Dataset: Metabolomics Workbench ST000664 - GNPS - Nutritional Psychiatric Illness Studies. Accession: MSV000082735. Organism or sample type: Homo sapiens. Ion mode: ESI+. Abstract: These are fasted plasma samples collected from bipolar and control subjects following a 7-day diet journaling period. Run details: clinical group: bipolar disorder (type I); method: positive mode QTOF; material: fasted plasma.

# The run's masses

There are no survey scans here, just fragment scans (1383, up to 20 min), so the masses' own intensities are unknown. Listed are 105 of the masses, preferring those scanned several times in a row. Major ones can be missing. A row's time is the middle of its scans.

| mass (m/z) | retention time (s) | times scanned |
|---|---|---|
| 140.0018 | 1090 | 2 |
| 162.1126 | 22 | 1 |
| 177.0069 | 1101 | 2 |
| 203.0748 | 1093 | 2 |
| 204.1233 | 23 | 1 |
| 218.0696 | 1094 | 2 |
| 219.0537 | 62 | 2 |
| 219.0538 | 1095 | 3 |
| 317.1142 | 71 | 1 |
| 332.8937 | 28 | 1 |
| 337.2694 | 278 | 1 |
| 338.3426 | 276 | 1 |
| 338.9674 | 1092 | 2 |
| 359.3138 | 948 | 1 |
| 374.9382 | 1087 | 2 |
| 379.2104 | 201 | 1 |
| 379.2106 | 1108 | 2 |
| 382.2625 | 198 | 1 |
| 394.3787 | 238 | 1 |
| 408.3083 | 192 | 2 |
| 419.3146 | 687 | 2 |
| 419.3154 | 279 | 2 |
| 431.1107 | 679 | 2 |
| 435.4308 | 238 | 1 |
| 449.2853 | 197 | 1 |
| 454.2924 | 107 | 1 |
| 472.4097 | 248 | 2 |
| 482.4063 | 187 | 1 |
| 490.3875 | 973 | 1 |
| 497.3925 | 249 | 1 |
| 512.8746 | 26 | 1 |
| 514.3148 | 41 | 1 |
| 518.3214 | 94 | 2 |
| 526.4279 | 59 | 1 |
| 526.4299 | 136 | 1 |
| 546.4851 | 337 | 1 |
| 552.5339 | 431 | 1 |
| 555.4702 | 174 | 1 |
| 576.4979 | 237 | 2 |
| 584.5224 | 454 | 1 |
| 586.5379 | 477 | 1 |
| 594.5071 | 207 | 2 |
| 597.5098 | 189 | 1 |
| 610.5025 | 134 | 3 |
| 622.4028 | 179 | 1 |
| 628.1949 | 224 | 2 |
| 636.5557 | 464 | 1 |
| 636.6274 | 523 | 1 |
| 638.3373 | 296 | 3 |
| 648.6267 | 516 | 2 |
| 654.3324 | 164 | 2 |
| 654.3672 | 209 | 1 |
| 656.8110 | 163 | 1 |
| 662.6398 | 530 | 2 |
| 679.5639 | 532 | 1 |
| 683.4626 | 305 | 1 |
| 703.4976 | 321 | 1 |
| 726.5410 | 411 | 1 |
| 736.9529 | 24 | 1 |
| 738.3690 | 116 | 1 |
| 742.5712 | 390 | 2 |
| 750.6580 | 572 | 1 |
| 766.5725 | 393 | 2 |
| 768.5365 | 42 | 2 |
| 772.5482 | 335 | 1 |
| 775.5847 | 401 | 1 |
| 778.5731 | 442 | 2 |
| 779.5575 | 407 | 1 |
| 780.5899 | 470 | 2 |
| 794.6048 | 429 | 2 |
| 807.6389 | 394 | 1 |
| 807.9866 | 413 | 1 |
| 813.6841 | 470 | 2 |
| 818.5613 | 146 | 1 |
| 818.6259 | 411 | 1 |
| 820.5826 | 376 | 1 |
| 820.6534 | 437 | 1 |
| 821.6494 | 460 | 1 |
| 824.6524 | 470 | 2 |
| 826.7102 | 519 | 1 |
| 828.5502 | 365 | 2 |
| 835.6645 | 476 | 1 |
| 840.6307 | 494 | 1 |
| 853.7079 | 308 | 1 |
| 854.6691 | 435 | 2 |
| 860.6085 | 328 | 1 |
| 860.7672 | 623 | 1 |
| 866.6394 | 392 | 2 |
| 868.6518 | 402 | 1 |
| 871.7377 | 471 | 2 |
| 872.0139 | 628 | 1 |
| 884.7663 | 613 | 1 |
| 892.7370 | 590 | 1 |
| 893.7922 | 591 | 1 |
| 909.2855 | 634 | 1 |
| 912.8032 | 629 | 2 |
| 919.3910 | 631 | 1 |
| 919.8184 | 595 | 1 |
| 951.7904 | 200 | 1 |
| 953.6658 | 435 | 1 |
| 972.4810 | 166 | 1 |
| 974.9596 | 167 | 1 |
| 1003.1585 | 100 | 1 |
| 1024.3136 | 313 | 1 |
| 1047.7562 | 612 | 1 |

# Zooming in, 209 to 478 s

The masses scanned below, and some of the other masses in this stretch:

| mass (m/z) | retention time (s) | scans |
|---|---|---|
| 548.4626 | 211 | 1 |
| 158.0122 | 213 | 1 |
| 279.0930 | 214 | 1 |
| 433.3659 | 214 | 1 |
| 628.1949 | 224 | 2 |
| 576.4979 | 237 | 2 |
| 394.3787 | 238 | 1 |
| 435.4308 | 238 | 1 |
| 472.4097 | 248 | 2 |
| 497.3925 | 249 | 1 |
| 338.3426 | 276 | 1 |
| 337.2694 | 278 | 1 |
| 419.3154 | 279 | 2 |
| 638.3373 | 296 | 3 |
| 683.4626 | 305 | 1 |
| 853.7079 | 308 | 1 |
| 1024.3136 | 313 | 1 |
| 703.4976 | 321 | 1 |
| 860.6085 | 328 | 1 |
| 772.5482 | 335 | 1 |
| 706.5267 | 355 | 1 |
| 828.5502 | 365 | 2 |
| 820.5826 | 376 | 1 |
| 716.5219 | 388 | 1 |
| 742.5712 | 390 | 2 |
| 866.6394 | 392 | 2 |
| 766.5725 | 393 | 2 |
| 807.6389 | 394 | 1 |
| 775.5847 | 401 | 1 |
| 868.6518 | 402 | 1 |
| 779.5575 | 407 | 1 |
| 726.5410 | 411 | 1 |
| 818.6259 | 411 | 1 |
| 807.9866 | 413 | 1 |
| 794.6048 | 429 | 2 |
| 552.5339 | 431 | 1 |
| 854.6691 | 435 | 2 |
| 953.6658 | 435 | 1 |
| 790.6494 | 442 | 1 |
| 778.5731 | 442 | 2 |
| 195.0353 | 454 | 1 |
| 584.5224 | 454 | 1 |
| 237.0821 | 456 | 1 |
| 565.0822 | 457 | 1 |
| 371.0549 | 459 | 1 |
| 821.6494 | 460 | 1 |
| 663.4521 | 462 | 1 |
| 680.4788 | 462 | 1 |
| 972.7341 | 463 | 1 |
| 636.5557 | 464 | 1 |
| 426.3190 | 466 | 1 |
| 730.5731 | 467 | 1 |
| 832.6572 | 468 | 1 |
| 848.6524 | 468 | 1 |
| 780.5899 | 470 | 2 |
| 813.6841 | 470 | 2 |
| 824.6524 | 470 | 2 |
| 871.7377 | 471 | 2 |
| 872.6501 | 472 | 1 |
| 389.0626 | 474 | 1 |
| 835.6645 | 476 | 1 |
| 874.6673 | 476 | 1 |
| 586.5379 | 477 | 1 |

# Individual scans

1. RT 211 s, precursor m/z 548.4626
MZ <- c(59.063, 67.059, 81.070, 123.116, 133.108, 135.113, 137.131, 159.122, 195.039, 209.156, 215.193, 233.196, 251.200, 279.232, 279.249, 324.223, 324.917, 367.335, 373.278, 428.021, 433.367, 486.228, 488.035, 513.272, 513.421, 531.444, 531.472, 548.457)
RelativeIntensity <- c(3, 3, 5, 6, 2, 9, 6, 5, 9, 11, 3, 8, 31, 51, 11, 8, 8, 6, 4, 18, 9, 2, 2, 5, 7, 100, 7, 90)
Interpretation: Ranked ion formulas (unconfirmed): C34H62NO4+ 0.16.

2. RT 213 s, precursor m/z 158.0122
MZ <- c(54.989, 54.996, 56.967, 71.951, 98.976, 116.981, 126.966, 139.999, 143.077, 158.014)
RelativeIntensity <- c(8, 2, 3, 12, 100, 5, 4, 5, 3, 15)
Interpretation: Reads as inorganic or metal-containing ion.

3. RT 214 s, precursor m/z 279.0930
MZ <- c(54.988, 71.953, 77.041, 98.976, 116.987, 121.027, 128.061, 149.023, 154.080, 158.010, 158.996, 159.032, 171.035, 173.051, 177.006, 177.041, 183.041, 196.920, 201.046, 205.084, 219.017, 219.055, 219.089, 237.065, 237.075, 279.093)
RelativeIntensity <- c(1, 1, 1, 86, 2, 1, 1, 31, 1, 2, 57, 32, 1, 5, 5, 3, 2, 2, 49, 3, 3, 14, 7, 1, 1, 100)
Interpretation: Losses from the precursor: C6H6 to 201.046. Composition C18H16OP+; not identified further. Much of the strong signal is not assigned to this ion.

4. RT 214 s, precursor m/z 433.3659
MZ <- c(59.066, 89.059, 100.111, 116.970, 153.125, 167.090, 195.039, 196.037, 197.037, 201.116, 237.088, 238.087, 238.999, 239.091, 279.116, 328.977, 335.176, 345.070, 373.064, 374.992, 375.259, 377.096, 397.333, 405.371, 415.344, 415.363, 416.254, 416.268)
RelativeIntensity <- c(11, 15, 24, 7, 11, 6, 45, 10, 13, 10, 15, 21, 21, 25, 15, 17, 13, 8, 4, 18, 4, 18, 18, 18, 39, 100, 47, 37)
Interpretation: Losses from the precursor: CO to 405.371. By mass alone: 100.111 C6H14N+, 89.059 C4H9O2+. Commonly read as 89.059 (polyethylene glycol unit), though other structures fit.

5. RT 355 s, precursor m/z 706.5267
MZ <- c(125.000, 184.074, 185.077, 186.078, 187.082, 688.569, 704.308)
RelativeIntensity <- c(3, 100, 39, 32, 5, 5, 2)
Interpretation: A weak lead: PC 30:1, C38H74NO8P, [M+H]+. What was isolated is the M+2 isotope of that ion.

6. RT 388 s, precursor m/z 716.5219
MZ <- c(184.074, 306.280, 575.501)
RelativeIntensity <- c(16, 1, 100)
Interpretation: Losses from the precursor: C2H8NO4P to 575.501. Assigned ions: 575.501 C37H67O4+, 184.074 C5H15NO4P+. Tentative composition C39H75NO8P+.

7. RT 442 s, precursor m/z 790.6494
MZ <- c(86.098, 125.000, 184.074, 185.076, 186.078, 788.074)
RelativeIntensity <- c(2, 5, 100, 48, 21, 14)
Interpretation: Probably PC O-36:2, C44H86NO7P, as [M+NH4]+. What was isolated is the M+1 isotope of that ion.

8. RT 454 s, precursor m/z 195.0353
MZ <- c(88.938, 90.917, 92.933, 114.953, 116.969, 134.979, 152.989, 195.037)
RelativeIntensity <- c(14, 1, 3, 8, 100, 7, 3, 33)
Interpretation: Reads as inorganic or metal-containing ion.

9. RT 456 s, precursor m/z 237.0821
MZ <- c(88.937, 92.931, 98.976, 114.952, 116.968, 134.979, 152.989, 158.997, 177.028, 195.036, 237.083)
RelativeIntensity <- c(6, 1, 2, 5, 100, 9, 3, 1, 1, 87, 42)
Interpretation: Reads as inorganic or metal-containing ion.

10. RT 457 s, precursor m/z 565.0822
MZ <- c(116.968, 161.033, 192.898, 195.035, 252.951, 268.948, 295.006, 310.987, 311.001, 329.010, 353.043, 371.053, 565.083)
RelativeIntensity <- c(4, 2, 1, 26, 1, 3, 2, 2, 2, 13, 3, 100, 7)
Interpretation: Ranked ion formulas (unconfirmed): C16H27N2O16P2+ 0.33.

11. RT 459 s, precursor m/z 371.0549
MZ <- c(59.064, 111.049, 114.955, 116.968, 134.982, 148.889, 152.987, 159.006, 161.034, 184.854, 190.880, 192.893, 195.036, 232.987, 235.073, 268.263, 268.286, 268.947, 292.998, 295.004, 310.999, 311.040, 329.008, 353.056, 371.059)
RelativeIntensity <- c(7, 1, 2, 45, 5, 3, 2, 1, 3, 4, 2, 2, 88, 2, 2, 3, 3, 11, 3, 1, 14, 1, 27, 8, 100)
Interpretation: Reads as metal adduct ion.

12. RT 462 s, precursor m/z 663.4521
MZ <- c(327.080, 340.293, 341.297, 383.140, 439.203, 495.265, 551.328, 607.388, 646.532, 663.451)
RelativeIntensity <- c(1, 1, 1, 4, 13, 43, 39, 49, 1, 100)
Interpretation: Tris(2,4-di-tert-butylphenyl)phosphate, C42H63O4P, [M+H]+, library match (level 2). SMILES CC(C)(C)c1ccc(OP(=O)(Oc2ccc(C(C)(C)C)cc2C(C)(C)C)Oc2ccc(C(C)(C)C)cc2C(C)(C)C)c(C(C)(C)C)c1

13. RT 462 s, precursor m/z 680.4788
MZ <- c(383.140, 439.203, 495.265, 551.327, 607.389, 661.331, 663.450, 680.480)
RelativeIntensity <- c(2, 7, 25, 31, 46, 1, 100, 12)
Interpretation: Appears at about the same time as scan 12, and together they fit one molecule, C42H63O4P, as [M+H]+ there and [M+NH4]+ here. Losses from the precursor: NH3 to 663.450. Assigned ions: 663.450 C42H64O4P+, 607.389 C38H56O4P+, 551.327 C34H48O4P+, 495.265 C30H40O4P+. Likely Tris(2,4-di-tert-butylphenyl)phosphate, CC(C)(C)c1ccc(OP(=O)(Oc2ccc(C(C)(C)C)cc2C(C)(C)C)Oc2ccc(C(C)(C)C)cc2C(C)(C)C)c(C(C)(C)C)c1 or a close isomer (C42H63O4P, [M+NH4]+).
Structure candidates for C42H63O4P [M+NH4]+, most likely first:
  Tris(2,4-di-tert-butylphenyl)phosphate, CC(C)(C)c1ccc(OP(=O)(Oc2ccc(C(C)(C)C)cc2C(C)(C)C)Oc2ccc(C(C)(C)C)cc2C(C)(C)C)c(C(C)(C)C)c1 (0.41)
  tris(3,5-ditert-butylphenyl) phosphate, CC(C)(C)c1cc(OP(=O)(Oc2cc(C(C)(C)C)cc(C(C)(C)C)c2)Oc2cc(C(C)(C)C)cc(C(C)(C)C)c2)cc(C(C)(C)C)c1 (0.04)
  something else (0.55)

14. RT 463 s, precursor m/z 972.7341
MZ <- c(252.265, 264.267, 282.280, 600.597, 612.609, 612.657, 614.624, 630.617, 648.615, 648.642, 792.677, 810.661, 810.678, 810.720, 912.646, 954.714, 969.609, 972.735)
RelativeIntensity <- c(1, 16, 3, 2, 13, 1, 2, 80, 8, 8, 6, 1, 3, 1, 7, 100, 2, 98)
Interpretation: Fragments: 630.617 C42H80NO2+, 612.609 C42H78NO+, 264.267 C18H34N+. Composition C54H102NO13+; not identified further.

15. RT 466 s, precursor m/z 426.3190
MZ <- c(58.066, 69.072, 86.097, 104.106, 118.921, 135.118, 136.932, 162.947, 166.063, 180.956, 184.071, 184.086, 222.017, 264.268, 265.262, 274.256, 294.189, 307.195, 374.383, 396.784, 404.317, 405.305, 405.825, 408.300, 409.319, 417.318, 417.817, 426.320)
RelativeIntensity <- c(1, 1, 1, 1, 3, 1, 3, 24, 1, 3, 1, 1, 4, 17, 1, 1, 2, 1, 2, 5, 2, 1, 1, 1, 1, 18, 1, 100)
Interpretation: Losses from the precursor: C6H10O5 to 264.268. By mass alone: 104.106 C5H14NO+.

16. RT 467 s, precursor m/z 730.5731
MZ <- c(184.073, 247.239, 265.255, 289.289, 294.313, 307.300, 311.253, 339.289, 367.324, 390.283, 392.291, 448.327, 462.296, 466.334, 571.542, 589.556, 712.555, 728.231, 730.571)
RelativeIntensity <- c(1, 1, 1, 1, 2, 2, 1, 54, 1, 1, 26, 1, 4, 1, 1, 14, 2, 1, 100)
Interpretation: Losses from the precursor: C2H8NO4P to 589.556. Peaks explained: 589.556 C39H73O3+, 462.296 C23H45NO6P+, 392.291 C20H43NO4P+, 339.289 C21H39O3+. A weak lead: PE O-36:2, C41H80NO7P, [M+H]+.

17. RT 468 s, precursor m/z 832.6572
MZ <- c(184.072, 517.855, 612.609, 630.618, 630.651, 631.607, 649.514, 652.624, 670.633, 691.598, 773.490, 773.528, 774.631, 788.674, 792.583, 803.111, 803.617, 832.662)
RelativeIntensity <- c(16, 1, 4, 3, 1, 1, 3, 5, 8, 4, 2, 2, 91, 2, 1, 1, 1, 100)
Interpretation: A weak lead: HexCer 42:2;O2, C48H91NO8, [M+Na]+. This ion alone may not settle the call.

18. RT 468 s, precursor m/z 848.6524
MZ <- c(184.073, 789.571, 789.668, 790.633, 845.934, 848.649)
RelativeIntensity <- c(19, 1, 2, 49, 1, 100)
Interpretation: Tentative composition C50H91NO7P+. A better scan would help confirm this.

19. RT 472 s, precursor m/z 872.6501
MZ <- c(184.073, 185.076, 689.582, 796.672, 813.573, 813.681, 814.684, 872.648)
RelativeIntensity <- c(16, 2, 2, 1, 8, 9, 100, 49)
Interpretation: Tentative composition C50H92NNaO7P+. Much of the strong signal is not assigned to this ion.

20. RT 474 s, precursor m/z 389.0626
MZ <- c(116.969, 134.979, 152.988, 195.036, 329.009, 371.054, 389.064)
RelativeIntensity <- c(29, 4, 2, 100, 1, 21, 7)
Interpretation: Possibly a dimer of the ion at 195.036. Losses from the precursor: H2O to 371.054.

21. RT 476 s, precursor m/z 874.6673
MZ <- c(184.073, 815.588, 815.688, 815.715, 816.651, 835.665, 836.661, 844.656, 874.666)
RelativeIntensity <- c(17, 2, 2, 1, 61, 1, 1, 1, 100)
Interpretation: Tentative composition C52H93NO7P+.

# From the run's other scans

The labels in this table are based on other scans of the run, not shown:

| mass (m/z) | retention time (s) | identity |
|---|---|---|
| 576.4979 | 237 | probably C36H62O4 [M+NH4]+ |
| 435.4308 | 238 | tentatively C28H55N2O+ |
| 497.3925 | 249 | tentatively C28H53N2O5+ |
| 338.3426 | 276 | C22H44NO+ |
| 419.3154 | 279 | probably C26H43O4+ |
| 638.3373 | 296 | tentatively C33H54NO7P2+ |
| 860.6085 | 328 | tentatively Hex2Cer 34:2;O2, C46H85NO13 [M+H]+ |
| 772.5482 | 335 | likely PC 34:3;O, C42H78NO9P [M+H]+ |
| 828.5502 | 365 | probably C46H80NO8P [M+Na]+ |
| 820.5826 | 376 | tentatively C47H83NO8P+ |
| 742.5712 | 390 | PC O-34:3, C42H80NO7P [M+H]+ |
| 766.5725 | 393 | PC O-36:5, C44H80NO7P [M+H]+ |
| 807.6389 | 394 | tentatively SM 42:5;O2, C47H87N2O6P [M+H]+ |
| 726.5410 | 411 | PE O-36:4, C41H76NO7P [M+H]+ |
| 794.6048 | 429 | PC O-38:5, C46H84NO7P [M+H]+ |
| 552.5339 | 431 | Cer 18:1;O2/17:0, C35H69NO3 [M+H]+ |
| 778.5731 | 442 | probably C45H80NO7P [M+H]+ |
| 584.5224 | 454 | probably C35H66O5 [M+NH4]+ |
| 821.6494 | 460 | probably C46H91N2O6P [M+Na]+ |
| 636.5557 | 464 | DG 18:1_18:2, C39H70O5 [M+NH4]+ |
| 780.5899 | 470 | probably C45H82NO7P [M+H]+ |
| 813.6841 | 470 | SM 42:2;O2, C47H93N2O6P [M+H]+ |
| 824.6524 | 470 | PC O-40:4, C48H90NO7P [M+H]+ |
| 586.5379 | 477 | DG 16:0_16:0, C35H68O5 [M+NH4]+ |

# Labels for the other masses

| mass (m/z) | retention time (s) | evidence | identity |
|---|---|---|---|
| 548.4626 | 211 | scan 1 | unknown |
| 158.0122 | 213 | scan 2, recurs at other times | probably an inorganic or metal-containing ion (perhaps background, or a peak's tail) |
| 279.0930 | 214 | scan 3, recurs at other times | probably C18H16OP+ (the spectrum may be mixed) (perhaps background, or a peak's tail) |
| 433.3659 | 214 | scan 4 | unknown |
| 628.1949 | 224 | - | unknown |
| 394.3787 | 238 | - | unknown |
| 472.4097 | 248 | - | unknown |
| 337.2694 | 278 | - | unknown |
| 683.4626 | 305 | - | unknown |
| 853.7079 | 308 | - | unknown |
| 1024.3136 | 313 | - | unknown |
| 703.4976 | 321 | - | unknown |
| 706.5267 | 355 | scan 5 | perhaps an isotope peak of C38H75NO8P+ |
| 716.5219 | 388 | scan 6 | tentatively C39H75NO8P+ |
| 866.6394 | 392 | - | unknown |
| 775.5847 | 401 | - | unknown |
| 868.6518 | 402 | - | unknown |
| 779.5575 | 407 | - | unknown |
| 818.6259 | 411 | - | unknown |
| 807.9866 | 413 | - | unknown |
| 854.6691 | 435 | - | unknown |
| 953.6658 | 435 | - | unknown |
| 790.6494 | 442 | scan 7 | perhaps an isotope peak of C44H90N2O7P+ |
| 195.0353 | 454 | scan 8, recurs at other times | probably an inorganic or metal-containing ion (perhaps background, or a peak's tail) |
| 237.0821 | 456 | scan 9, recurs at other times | probably an inorganic or metal-containing ion (perhaps background, or a peak's tail) |
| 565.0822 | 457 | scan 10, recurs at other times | unknown (perhaps background, or a peak's tail) |
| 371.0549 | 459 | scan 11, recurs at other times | probably a metal adduct ion (perhaps background, or a peak's tail) |
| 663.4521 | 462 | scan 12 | putatively Tris(2,4-di-tert-butylphenyl)phosphate, C42H63O4P [M+H]+, usually a lab contaminant |
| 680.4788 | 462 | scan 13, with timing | probably [M+NH4]+ of the molecule that gives 663.4521 (putatively Tris(2,4-di-tert-butylphenyl)phosphate), usually a lab contaminant |
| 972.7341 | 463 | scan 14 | C54H102NO13+ |
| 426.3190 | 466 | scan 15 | unknown |
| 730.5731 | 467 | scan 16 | tentatively PE O-36:2, C41H80NO7P [M+H]+ |
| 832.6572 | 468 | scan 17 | tentatively HexCer 42:2;O2, C48H91NO8 [M+Na]+ |
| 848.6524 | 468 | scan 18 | tentatively C50H91NO7P+ |
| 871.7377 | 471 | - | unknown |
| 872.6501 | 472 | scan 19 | tentatively C50H92NNaO7P+ (the spectrum may be mixed) |
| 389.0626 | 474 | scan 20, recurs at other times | unknown (perhaps background, or a peak's tail) |
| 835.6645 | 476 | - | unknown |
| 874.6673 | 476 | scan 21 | tentatively C52H93NO7P+ |

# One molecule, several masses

- At 462 s, 2 masses probably come from one molecule, putatively Tris(2,4-di-tert-butylphenyl)phosphate (C42H63O4P), usually a lab contaminant: 663.4521 [M+H]+ and 680.4788 [M+NH4]+.